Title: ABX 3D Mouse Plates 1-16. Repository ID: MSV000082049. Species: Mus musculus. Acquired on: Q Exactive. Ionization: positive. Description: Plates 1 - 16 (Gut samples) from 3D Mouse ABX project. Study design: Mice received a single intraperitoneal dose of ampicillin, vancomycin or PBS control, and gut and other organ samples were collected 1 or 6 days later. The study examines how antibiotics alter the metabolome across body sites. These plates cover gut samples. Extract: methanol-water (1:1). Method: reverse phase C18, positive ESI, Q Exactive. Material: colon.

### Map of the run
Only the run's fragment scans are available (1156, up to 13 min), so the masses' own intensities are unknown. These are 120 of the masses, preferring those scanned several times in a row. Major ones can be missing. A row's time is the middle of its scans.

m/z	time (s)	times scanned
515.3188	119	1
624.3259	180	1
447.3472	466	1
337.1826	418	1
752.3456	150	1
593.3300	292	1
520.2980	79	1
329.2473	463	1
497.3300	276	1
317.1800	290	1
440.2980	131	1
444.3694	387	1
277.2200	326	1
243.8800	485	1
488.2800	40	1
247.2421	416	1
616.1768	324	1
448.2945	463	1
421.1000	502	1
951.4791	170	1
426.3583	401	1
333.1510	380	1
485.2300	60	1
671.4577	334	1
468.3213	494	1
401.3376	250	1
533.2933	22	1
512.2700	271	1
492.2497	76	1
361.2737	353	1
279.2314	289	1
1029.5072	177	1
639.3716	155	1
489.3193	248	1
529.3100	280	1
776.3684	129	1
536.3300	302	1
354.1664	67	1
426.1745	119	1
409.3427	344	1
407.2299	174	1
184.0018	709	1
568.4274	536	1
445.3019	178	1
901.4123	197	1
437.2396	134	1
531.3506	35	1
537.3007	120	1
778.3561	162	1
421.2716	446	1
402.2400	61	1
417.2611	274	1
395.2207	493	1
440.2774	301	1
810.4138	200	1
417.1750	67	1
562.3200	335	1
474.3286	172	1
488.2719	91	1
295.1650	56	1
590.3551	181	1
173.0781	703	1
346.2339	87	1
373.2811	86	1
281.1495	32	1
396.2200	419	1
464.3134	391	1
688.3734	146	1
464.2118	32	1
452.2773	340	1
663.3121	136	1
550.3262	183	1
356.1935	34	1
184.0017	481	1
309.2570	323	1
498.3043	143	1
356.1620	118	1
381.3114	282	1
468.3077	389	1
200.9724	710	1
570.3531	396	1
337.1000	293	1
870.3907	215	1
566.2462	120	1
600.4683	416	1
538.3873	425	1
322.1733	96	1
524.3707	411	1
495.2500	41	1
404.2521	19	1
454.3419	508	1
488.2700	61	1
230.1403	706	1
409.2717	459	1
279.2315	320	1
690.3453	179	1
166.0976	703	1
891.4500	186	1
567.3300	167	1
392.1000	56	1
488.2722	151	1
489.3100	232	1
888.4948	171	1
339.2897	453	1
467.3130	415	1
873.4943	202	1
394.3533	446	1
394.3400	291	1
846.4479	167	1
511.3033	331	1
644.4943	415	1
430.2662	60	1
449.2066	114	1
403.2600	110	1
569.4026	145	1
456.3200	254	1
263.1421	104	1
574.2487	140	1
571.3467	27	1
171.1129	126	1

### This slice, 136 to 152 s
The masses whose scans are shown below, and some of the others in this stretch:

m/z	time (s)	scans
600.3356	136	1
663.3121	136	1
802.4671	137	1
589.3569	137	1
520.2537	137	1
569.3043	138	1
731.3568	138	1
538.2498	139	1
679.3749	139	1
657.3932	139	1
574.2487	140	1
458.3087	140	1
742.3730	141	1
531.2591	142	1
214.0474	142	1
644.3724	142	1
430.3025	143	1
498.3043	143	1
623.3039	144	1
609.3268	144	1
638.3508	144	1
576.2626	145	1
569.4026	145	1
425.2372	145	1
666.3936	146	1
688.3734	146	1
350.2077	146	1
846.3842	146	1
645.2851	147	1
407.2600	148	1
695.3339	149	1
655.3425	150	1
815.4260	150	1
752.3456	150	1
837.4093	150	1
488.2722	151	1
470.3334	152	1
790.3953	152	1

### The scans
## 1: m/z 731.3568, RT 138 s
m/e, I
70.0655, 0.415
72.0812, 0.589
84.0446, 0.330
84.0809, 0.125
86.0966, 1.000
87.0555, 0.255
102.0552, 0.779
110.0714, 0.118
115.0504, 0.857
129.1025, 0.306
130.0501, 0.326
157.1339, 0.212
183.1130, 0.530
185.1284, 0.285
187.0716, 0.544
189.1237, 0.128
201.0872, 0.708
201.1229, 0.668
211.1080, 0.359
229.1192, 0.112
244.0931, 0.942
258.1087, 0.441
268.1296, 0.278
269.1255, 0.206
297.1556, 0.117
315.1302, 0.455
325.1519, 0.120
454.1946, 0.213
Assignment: C30H51N8O13+; most likely C30H50N8O13 as [M+H]+. No structure assigned. Estimated probability 0.84. Class: Polypeptides.
Assigned peaks:
- 70.0655 = C4H8N+
- 72.0812 = C4H10N+
- 84.0446 = C4H6NO+
- 84.0809 = C5H10N+
- 86.0966 = C5H12N+
- 87.0555 = C3H7N2O+
- 102.0552 = C4H8NO2+
- 110.0714 = C5H8N3+
- 115.0504 = C4H7N2O2+
- 129.1025 = C6H13N2O+
- 130.0501 = C5H8NO3+
- 157.1339 = C8H17N2O+
- 183.1130 = C9H15N2O2+
- 185.1284 = C9H17N2O2+
- 187.0716 = C7H11N2O4+
- 189.1237 = C8H17N2O3+
- 201.0872 = C8H13N2O4+
- 201.1229 = C9H17N2O3+
- 211.1080 = C10H15N2O3+
- 244.0931 = C9H14N3O5+
- 258.1087 = C10H16N3O5+

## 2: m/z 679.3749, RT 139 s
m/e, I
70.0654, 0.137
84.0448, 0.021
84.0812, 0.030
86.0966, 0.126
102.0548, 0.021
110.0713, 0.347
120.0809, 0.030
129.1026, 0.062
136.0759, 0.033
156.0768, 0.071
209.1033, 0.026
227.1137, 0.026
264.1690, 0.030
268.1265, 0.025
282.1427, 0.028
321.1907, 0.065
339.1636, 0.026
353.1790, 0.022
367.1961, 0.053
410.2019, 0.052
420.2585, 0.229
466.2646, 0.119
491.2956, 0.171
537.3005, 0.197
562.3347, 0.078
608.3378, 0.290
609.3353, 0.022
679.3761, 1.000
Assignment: Small ions: 156.0768 C6H10N3O2+, 136.0759 C8H10NO+, 129.1026 C6H13N2O+, 120.0809 C8H10N+, 110.0713 C5H8N3+, 102.0548 C4H8NO2+, 86.0966 C5H12N+, 84.0812 C5H10N+, 84.0448 C4H6NO+, 70.0654 C4H8N+.

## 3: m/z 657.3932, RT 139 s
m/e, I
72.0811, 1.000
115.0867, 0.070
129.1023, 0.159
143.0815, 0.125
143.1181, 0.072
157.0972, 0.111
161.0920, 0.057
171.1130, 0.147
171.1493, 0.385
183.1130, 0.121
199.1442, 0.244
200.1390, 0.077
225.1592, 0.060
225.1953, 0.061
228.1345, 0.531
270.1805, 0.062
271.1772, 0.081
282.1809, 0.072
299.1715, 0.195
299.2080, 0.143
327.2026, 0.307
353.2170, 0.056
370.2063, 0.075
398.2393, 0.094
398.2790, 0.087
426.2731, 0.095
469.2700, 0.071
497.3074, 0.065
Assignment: Best ion formula, uncertain: C29H53N8O9+. This ion alone may not settle the call. Estimated probability 0.53.
Assigned peaks:
- 72.0811 = C4H10N+
- 115.0867 = C5H11N2O+
- 129.1023 = C6H13N2O+
- 143.0815 = C6H11N2O2+
- 143.1181 = C7H15N2O+
- 157.0972 = C7H13N2O2+
- 161.0920 = C6H13N2O3+
- 171.1130 = C8H15N2O2+
- 171.1493 = C9H19N2O+
- 183.1130 = C9H15N2O2+
- 199.1442 = C10H19N2O2+
- 200.1390 = C9H18N3O2+
- 225.1592 = C12H21N2O2+
- 228.1345 = C10H18N3O3+
- 271.1772 = C12H23N4O3+
- 282.1809 = C14H24N3O3+
- 299.2080 = C14H27N4O3+

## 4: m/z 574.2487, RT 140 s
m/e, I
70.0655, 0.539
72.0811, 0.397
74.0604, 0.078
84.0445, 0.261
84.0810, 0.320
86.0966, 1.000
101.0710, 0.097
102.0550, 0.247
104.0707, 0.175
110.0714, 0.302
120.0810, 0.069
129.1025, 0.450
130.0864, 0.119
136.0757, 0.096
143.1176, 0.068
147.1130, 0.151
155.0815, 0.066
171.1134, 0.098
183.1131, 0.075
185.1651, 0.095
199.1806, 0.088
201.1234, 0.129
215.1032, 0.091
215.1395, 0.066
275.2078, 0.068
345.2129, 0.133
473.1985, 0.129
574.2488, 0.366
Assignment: C25H37N5NaO9+; most likely C25H37N5O9 as [M+Na]+. No structure assigned. This ion alone may not settle the call. Estimated probability 0.72.
Assigned peaks:
- 70.0655 = C4H8N+
- 72.0811 = C4H10N+
- 74.0604 = C3H8NO+
- 84.0445 = C4H6NO+
- 84.0810 = C5H10N+
- 86.0966 = C5H12N+
- 101.0710 = C4H9N2O+
- 102.0550 = C4H8NO2+
- 104.0707 = C4H10NO2+
- 110.0714 = C5H8N3+
- 120.0810 = C8H10N+
- 129.1025 = C6H13N2O+
- 130.0864 = C6H12NO2+
- 136.0757 = C8H10NO+
- 143.1176 = C7H15N2O+
- 147.1130 = C6H15N2O2+
- 155.0815 = C7H11N2O2+
- 171.1134 = C8H15N2O2+
- 183.1131 = C9H15N2O2+
- 185.1651 = C10H21N2O+
- 199.1806 = C11H23N2O+
- 201.1234 = C9H17N2O3+
- 215.1032 = C9H15N2O4+
- 215.1395 = C10H19N2O3+
- 275.2078 = C12H27N4O3+
- 574.2488 = precursor

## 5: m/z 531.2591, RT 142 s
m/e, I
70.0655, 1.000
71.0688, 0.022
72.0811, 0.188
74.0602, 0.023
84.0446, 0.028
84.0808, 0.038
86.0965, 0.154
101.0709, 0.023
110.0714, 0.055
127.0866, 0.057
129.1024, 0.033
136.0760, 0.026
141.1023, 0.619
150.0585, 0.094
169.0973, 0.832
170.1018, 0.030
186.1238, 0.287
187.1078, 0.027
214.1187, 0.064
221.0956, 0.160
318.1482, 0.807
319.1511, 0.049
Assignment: Best ion formula, uncertain: C22H39N6O7S+. Estimated probability 0.70.
Candidates for C22H38N6O7S [M+H]+, with the chance of each:
- CSCCC(NC(=O)C(C)NC(=O)C1CCCN1C(=O)C(NC(=O)C(N)CC(N)=O)C(C)C)C(=O)O (in silico) 0.17
- not listed 0.83
Assigned peaks:
- 70.0655 = C4H8N+
- 72.0811 = C4H10N+
- 86.0965 = C5H12N+
- 110.0714 = C5H8N3+
- 127.0866 = C6H11N2O+
- 141.1023 = C7H13N2O+
- 150.0585 = C5H12NO2S+
- 169.0973 = C8H13N2O2+
- 186.1238 = C8H16N3O2+
- 214.1187 = C9H16N3O3+

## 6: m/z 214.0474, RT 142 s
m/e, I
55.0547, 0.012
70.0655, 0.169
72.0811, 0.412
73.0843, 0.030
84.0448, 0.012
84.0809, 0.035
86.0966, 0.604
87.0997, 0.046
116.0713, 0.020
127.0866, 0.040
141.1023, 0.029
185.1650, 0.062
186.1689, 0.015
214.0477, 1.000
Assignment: Best ion formula, uncertain: C10H9NNaO3+. The call may need more than this one scan.

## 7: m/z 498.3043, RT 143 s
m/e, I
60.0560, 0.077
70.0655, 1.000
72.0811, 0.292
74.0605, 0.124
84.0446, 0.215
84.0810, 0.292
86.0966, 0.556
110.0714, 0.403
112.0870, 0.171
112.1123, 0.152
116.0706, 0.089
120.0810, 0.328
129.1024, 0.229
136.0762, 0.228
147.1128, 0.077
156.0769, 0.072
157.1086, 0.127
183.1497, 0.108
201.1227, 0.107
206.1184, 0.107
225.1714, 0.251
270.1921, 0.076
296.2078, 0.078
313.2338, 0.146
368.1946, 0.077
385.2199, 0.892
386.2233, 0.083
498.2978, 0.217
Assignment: Small ions: 157.1086 C6H13N4O+, 156.0769 C6H10N3O2+, 147.1128 C6H15N2O2+, 136.0762 C8H10NO+, 129.1024 C6H13N2O+, 120.0810 C8H10N+, 116.0706 C5H10NO2+, 112.1123 C7H14N+, 112.0870 C5H10N3+, 110.0714 C5H8N3+, 86.0966 C5H12N+, 84.0810 C5H10N+, 84.0446 C4H6NO+, 74.0605 C3H8NO+, 72.0811 C4H10N+, 70.0655 C4H8N+.

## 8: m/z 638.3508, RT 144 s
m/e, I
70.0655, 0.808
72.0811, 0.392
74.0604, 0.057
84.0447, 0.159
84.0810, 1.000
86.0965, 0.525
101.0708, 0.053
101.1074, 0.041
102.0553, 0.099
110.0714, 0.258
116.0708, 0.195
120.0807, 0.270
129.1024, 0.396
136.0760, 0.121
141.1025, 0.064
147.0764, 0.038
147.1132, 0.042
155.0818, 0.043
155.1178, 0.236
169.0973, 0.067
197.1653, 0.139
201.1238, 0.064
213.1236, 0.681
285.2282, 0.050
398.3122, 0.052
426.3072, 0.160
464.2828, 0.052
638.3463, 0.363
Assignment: Best ion formula, uncertain: C27H49N7NaO9+. This ion alone may not settle the call. Estimated probability 0.70.
Assigned peaks:
- 70.0655 = C4H8N+
- 72.0811 = C4H10N+
- 74.0604 = C3H8NO+
- 84.0447 = C4H6NO+
- 84.0810 = C5H10N+
- 86.0965 = C5H12N+
- 101.0708 = C4H9N2O+
- 101.1074 = C5H13N2+
- 102.0553 = C4H8NO2+
- 110.0714 = C5H8N3+
- 116.0708 = C5H10NO2+
- 120.0807 = C8H10N+
- 129.1024 = C6H13N2O+
- 136.0760 = C8H10NO+
- 141.1025 = C7H13N2O+
- 147.1132 = C6H15N2O2+
- 155.0818 = C7H11N2O2+
- 155.1178 = C8H15N2O+
- 169.0973 = C8H13N2O2+
- 197.1653 = C11H21N2O+
- 201.1238 = C9H17N2O3+
- 213.1236 = C10H17N2O3+
- 285.2282 = C14H29N4O2+
- 638.3463 = precursor

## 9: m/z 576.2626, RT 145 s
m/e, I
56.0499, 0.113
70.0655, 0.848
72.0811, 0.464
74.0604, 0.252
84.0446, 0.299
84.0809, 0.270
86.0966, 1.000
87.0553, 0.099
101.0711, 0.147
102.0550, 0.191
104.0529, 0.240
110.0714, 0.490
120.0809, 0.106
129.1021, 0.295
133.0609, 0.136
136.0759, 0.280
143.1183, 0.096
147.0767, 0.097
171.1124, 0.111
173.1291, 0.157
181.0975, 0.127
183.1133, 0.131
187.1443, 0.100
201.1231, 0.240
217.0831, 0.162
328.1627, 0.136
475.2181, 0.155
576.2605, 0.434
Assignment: Small ions: 147.0767 C5H11N2O3+, 143.1183 C7H15N2O+, 136.0759 C8H10NO+, 120.0809 C8H10N+, 110.0714 C5H8N3+, 102.0550 C4H8NO2+, 101.0711 C4H9N2O+, 87.0553 C3H7N2O+, 86.0966 C5H12N+, 84.0809 C5H10N+, 84.0446 C4H6NO+, 74.0604 C3H8NO+, 72.0811 C4H10N+, 70.0655 C4H8N+, 56.0499 C3H6N+.

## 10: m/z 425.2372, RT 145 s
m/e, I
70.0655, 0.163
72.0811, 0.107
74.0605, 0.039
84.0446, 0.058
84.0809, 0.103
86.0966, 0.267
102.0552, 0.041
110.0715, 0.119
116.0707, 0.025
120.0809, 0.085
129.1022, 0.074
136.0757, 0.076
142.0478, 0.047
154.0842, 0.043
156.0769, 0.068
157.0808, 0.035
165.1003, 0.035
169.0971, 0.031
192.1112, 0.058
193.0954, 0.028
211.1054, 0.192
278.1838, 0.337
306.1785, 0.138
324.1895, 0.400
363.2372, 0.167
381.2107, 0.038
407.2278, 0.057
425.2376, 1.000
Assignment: C18H34N4NaO6+; most likely C18H34N4O6 as [M+Na]+. No structure assigned. Estimated probability 0.75.
Assigned peaks:
- 70.0655 = C4H8N+
- 72.0811 = C4H10N+
- 74.0605 = C3H8NO+
- 84.0446 = C4H6NO+
- 84.0809 = C5H10N+
- 86.0966 = C5H12N+
- 102.0552 = C4H8NO2+
- 110.0715 = C5H8N3+
- 116.0707 = C5H10NO2+
- 120.0809 = C8H10N+
- 129.1022 = C6H13N2O+
- 136.0757 = C8H10NO+
- 142.0478 = C4H9NNaO3+
- 154.0842 = C6H13NNaO2+
- 156.0769 = C6H10N3O2+
- 165.1003 = C7H14N2NaO+
- 169.0971 = C8H13N2O2+
- 192.1112 = C8H15N3NaO+
- 193.0954 = C8H14N2NaO2+
- 211.1054 = C8H16N2NaO3+
- 278.1838 = C13H25N3NaO2+
- 306.1785 = C14H25N3NaO3+
- 324.1895 = C14H27N3NaO4+
- 363.2372 = C17H32N4NaO3+ loss of CH2O3
- 381.2107 = C16H30N4NaO5+ loss of C2H4O
- 407.2278 = C18H32N4NaO5+ loss of H2O
- 425.2376 = precursor

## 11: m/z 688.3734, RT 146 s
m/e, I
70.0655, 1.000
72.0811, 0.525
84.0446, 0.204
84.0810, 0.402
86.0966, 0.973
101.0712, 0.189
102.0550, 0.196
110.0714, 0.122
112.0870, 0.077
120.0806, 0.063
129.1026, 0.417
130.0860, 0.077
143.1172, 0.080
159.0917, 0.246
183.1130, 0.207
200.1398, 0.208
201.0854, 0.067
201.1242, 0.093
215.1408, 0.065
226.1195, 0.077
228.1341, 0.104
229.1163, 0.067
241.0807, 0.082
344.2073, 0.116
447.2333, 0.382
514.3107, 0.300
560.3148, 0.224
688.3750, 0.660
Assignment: C30H51N9NaO8+; most likely C30H51N9O8 as [M+Na]+. No structure assigned. This ion alone may not settle the call. Estimated probability 0.87.
Assigned peaks:
- 70.0655 = C4H8N+
- 72.0811 = C4H10N+
- 84.0446 = C4H6NO+
- 84.0810 = C5H10N+
- 86.0966 = C5H12N+
- 101.0712 = C4H9N2O+
- 102.0550 = C4H8NO2+
- 110.0714 = C5H8N3+
- 112.0870 = C5H10N3+
- 120.0806 = C8H10N+
- 129.1026 = C6H13N2O+
- 130.0860 = C6H12NO2+
- 143.1172 = C7H15N2O+
- 159.0917 = C10H11N2+
- 183.1130 = C9H15N2O2+
- 200.1398 = C9H18N3O2+
- 215.1408 = C13H20NaO+
- 228.1341 = C10H18N3O3+
- 688.3750 = precursor

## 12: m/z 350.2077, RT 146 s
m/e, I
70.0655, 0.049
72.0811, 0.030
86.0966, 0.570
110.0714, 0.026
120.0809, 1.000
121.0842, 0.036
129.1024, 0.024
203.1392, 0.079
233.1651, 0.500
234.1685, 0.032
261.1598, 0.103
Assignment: Tentatively Phe-Ile-Ala, CCC(C)C(NC(=O)C(N)Cc1ccccc1)C(=O)NC(C)C(=O)O or a related isomer (C18H27N3O4, [M+H]+). Estimated probability 0.52.
Candidates for C18H27N3O4 [M+H]+, with the chance of each:
- Phe-Ile-Ala, CCC(C)C(NC(=O)C(N)Cc1ccccc1)C(=O)NC(C)C(=O)O 0.07
- Leu-Phe-Ala, CC(C)CC(N)C(=O)NC(Cc1ccccc1)C(=O)NC(C)C(=O)O 0.06
- Ile-Phe-Ala, CCC(C)C(N)C(=O)NC(Cc1ccccc1)C(=O)NC(C)C(=O)O 0.04
- Phe-Ala-Ile, CCC(C)C(NC(=O)C(C)NC(=O)C(N)Cc1ccccc1)C(=O)O 0.03
- not listed 0.80
Assigned peaks:
- 70.0655 = C4H8N+
- 86.0966 = C5H12N+
- 120.0809 = C8H10N+
- 203.1392 = C9H19N2O3+
- 233.1651 = C14H21N2O+
- 261.1598 = C15H21N2O2+ loss of C3H7NO2

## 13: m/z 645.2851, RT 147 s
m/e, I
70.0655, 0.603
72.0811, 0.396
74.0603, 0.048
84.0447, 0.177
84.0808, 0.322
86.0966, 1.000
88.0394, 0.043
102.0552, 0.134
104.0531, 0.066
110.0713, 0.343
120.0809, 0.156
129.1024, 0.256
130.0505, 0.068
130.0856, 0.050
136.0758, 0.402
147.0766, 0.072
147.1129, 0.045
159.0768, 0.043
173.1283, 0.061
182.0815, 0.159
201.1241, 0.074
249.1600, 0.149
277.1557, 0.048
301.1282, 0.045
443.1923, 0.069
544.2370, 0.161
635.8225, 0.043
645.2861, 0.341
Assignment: C28H42N6NaO10+; most likely C28H42N6O10 as [M+Na]+. No structure assigned. This ion alone may not settle the call. Estimated probability 0.84.
Assigned peaks:
- 70.0655 = C4H8N+
- 72.0811 = C4H10N+
- 74.0603 = C3H8NO+
- 84.0447 = C4H6NO+
- 84.0808 = C5H10N+
- 86.0966 = C5H12N+
- 88.0394 = C3H6NO2+
- 102.0552 = C4H8NO2+
- 110.0713 = C5H8N3+
- 120.0809 = C8H10N+
- 129.1024 = C6H13N2O+
- 130.0505 = C5H8NO3+
- 130.0856 = C6H12NO2+
- 136.0758 = C8H10NO+
- 147.0766 = C5H11N2O3+
- 147.1129 = C6H15N2O2+
- 159.0768 = C6H11N2O3+
- 173.1283 = C8H17N2O2+
- 182.0815 = C9H12NO3+
- 201.1241 = C9H17N2O3+
- 249.1600 = C14H21N2O2+
- 544.2370 = C24H35N5NaO8+
- 645.2861 = precursor

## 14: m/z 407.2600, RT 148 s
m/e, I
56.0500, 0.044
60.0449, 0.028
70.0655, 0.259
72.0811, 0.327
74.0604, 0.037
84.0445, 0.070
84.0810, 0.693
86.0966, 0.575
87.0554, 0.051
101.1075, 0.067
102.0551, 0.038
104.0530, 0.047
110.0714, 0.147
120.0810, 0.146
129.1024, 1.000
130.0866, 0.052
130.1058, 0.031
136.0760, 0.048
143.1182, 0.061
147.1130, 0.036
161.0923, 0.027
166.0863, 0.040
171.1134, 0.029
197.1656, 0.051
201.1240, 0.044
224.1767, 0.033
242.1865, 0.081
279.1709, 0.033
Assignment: Small ions: 143.1182 C7H15N2O+, 130.0866 C6H12NO2+, 129.1024 C6H13N2O+, 120.0810 C8H10N+, 110.0714 C5H8N3+, 101.1075 C5H13N2+, 87.0554 C3H7N2O+, 86.0966 C5H12N+, 84.0810 C5H10N+, 84.0445 C4H6NO+, 72.0811 C4H10N+, 70.0655 C4H8N+.

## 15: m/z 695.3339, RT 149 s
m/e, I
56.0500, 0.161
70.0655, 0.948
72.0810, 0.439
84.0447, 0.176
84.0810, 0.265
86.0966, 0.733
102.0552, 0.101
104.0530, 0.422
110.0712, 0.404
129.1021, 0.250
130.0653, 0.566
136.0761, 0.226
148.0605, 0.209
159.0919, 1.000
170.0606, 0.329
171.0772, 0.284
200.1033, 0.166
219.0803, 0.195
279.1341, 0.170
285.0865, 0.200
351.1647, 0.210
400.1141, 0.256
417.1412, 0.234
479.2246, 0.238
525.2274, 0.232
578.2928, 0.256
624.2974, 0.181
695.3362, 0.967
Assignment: Best ion formula, uncertain: C28H48N8NaO11+. This ion alone may not settle the call. Estimated probability 0.63.
Assigned peaks:
- 56.0500 = C3H6N+
- 70.0655 = C4H8N+
- 72.0810 = C4H10N+
- 84.0447 = C4H6NO+
- 84.0810 = C5H10N+
- 86.0966 = C5H12N+
- 102.0552 = C4H8NO2+
- 110.0712 = C5H8N3+
- 129.1021 = C6H13N2O+
- 130.0653 = C9H8N+
- 136.0761 = C8H10NO+
- 159.0919 = C10H11N2+
- 170.0606 = C11H8NO+
- 171.0772 = C7H11N2O3+
- 200.1033 = C8H14N3O3+
- 219.0803 = C16H11O+
- 417.1412 = C18H25O11+
- 695.3362 = precursor

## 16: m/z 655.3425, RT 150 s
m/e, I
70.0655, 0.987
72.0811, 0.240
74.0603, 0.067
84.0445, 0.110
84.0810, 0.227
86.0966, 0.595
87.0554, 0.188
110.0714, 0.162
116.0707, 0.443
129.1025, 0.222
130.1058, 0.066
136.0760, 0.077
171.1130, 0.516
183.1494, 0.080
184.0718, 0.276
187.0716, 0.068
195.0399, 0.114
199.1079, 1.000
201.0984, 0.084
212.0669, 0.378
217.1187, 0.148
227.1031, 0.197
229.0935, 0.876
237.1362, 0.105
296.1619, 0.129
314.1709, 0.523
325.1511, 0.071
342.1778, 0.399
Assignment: Best ion formula, uncertain: C28H47N8O10+. Estimated probability 0.75.
Assigned peaks:
- 70.0655 = C4H8N+
- 72.0811 = C4H10N+
- 74.0603 = C3H8NO+
- 84.0445 = C4H6NO+
- 84.0810 = C5H10N+
- 86.0966 = C5H12N+
- 87.0554 = C3H7N2O+
- 110.0714 = C5H8N3+
- 116.0707 = C5H10NO2+
- 129.1025 = C6H13N2O+
- 136.0760 = C8H10NO+
- 171.1130 = C8H15N2O2+
- 183.1494 = C10H19N2O+
- 184.0718 = C7H10N3O3+
- 187.0716 = C7H11N2O4+
- 195.0399 = C8H7N2O4+
- 199.1079 = C9H15N2O3+
- 201.0984 = C7H13N4O3+
- 212.0669 = C8H10N3O4+
- 217.1187 = C9H17N2O4+
- 229.0935 = C8H13N4O4+
- 237.1362 = C13H19NO3+•
- 314.1709 = C14H24N3O5+

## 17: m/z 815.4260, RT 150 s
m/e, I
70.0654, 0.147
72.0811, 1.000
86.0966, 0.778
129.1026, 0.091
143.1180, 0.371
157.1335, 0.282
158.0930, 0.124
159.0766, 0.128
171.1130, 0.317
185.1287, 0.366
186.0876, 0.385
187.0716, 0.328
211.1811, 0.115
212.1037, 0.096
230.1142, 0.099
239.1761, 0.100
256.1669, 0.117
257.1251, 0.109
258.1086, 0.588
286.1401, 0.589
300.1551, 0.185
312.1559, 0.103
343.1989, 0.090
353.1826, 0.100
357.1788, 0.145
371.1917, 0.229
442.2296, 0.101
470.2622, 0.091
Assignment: Small ions: 159.0766 C6H11N2O3+, 143.1180 C7H15N2O+, 129.1026 C6H13N2O+, 86.0966 C5H12N+, 72.0811 C4H10N+, 70.0654 C4H8N+.

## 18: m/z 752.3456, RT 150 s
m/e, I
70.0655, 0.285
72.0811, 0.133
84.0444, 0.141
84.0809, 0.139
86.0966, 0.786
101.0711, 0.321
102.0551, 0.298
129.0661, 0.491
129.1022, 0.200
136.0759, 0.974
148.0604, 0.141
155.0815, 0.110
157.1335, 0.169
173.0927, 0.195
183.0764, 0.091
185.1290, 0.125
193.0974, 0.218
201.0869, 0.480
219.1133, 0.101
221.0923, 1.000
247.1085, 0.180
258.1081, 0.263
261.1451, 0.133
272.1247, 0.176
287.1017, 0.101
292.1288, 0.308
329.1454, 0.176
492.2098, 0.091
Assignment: C33H50N7O13+; most likely C33H49N7O13 as [M+H]+. No structure assigned. Estimated probability 0.89.
Candidates for C33H49N7O13 [M+H]+, with the chance of each:
- CC(C)CC(NC(=O)C(C)NC(=O)C(CCC(=O)O)NC(=O)C(C)NC(=O)CNC(=O)C(N)Cc1ccc(O)cc1)C(=O)NC(CCC(=O)O)C(=O)O (in silico) 0.07
- CCC(C)C(NC(=O)C(C)NC(=O)C(CCC(=O)O)NC(=O)C(C)NC(=O)CNC(=O)C(N)Cc1ccc(O)cc1)C(=O)NC(CCC(=O)O)C(=O)O (in silico) 0.03
- not listed 0.90
Assigned peaks:
- 70.0655 = C4H8N+
- 72.0811 = C4H10N+
- 84.0444 = C4H6NO+
- 84.0809 = C5H10N+
- 86.0966 = C5H12N+
- 101.0711 = C4H9N2O+
- 102.0551 = C4H8NO2+
- 129.0661 = C5H9N2O2+
- 129.1022 = C6H13N2O+
- 136.0759 = C8H10NO+
- 148.0604 = C5H10NO4+
- 155.0815 = C7H11N2O2+
- 157.1335 = C8H17N2O+
- 173.0927 = C7H13N2O3+
- 183.0764 = C8H11N2O3+
- 185.1290 = C9H17N2O2+
- 193.0974 = C10H13N2O2+
- 201.0869 = C8H13N2O4+
- 219.1133 = C12H15N2O2+
- 221.0923 = C11H13N2O3+
- 247.1085 = C13H15N2O3+
- 258.1081 = C10H16N3O5+
- 292.1288 = C14H18N3O4+

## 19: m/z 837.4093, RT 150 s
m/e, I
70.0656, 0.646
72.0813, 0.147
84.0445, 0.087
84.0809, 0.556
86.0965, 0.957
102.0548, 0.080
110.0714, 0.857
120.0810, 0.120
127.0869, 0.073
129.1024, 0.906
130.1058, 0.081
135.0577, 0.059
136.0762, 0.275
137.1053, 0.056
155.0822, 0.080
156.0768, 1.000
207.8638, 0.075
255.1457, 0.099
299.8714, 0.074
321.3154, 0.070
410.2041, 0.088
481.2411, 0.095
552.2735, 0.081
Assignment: Small ions: 156.0768 C6H10N3O2+, 136.0762 C8H10NO+, 129.1024 C6H13N2O+, 127.0869 C6H11N2O+, 120.0810 C8H10N+, 110.0714 C5H8N3+, 102.0548 C4H8NO2+, 86.0965 C5H12N+, 84.0809 C5H10N+, 84.0445 C4H6NO+, 72.0813 C4H10N+, 70.0656 C4H8N+.

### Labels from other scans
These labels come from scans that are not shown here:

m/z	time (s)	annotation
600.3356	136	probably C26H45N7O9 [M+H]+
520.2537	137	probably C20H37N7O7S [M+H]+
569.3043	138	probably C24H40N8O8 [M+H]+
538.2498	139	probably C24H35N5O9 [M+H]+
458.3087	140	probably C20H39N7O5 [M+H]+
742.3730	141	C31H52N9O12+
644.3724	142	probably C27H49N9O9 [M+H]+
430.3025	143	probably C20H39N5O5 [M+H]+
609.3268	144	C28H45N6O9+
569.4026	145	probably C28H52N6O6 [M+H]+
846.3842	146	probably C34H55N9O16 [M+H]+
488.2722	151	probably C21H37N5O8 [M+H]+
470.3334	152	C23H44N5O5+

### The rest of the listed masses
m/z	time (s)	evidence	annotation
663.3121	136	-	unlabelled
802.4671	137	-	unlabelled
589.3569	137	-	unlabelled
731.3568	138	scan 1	probably C30H50N8O13 [M+H]+
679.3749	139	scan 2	unlabelled
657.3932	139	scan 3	tentatively C29H53N8O9+
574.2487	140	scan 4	probably C25H37N5O9 [M+Na]+
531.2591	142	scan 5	tentatively C22H39N6O7S+
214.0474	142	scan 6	tentatively C10H9NNaO3+
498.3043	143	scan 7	unlabelled
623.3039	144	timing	probably [M+H]+ of the molecule that gives 645.2851 (C28H42N6O10)
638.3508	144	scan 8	tentatively C27H49N7NaO9+
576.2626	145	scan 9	unlabelled
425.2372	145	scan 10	probably C18H34N4O6 [M+Na]+
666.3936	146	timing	probably [M+H]+ of the molecule that gives 688.3734 (C30H51N9O8)
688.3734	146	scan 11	probably C30H51N9O8 [M+Na]+
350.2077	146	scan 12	tentatively Phe-Ile-Ala or an isomer, C18H27N3O4 [M+H]+
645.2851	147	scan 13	probably C28H42N6O10 [M+Na]+
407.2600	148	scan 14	unlabelled
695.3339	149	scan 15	tentatively C28H48N8NaO11+
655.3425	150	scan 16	tentatively C28H47N8O10+
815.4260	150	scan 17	unlabelled
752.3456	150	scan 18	probably C33H49N7O13 [M+H]+
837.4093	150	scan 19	unlabelled
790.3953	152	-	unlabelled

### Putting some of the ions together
- At 146 s, 2 masses probably come from one molecule, C30H51N9O8: 688.3734 [M+Na]+ and 666.3936 [M+H]+.
- At 147 s, 2 masses probably come from one molecule, C28H42N6O10: 645.2851 [M+Na]+ and 623.3039 [M+H]+.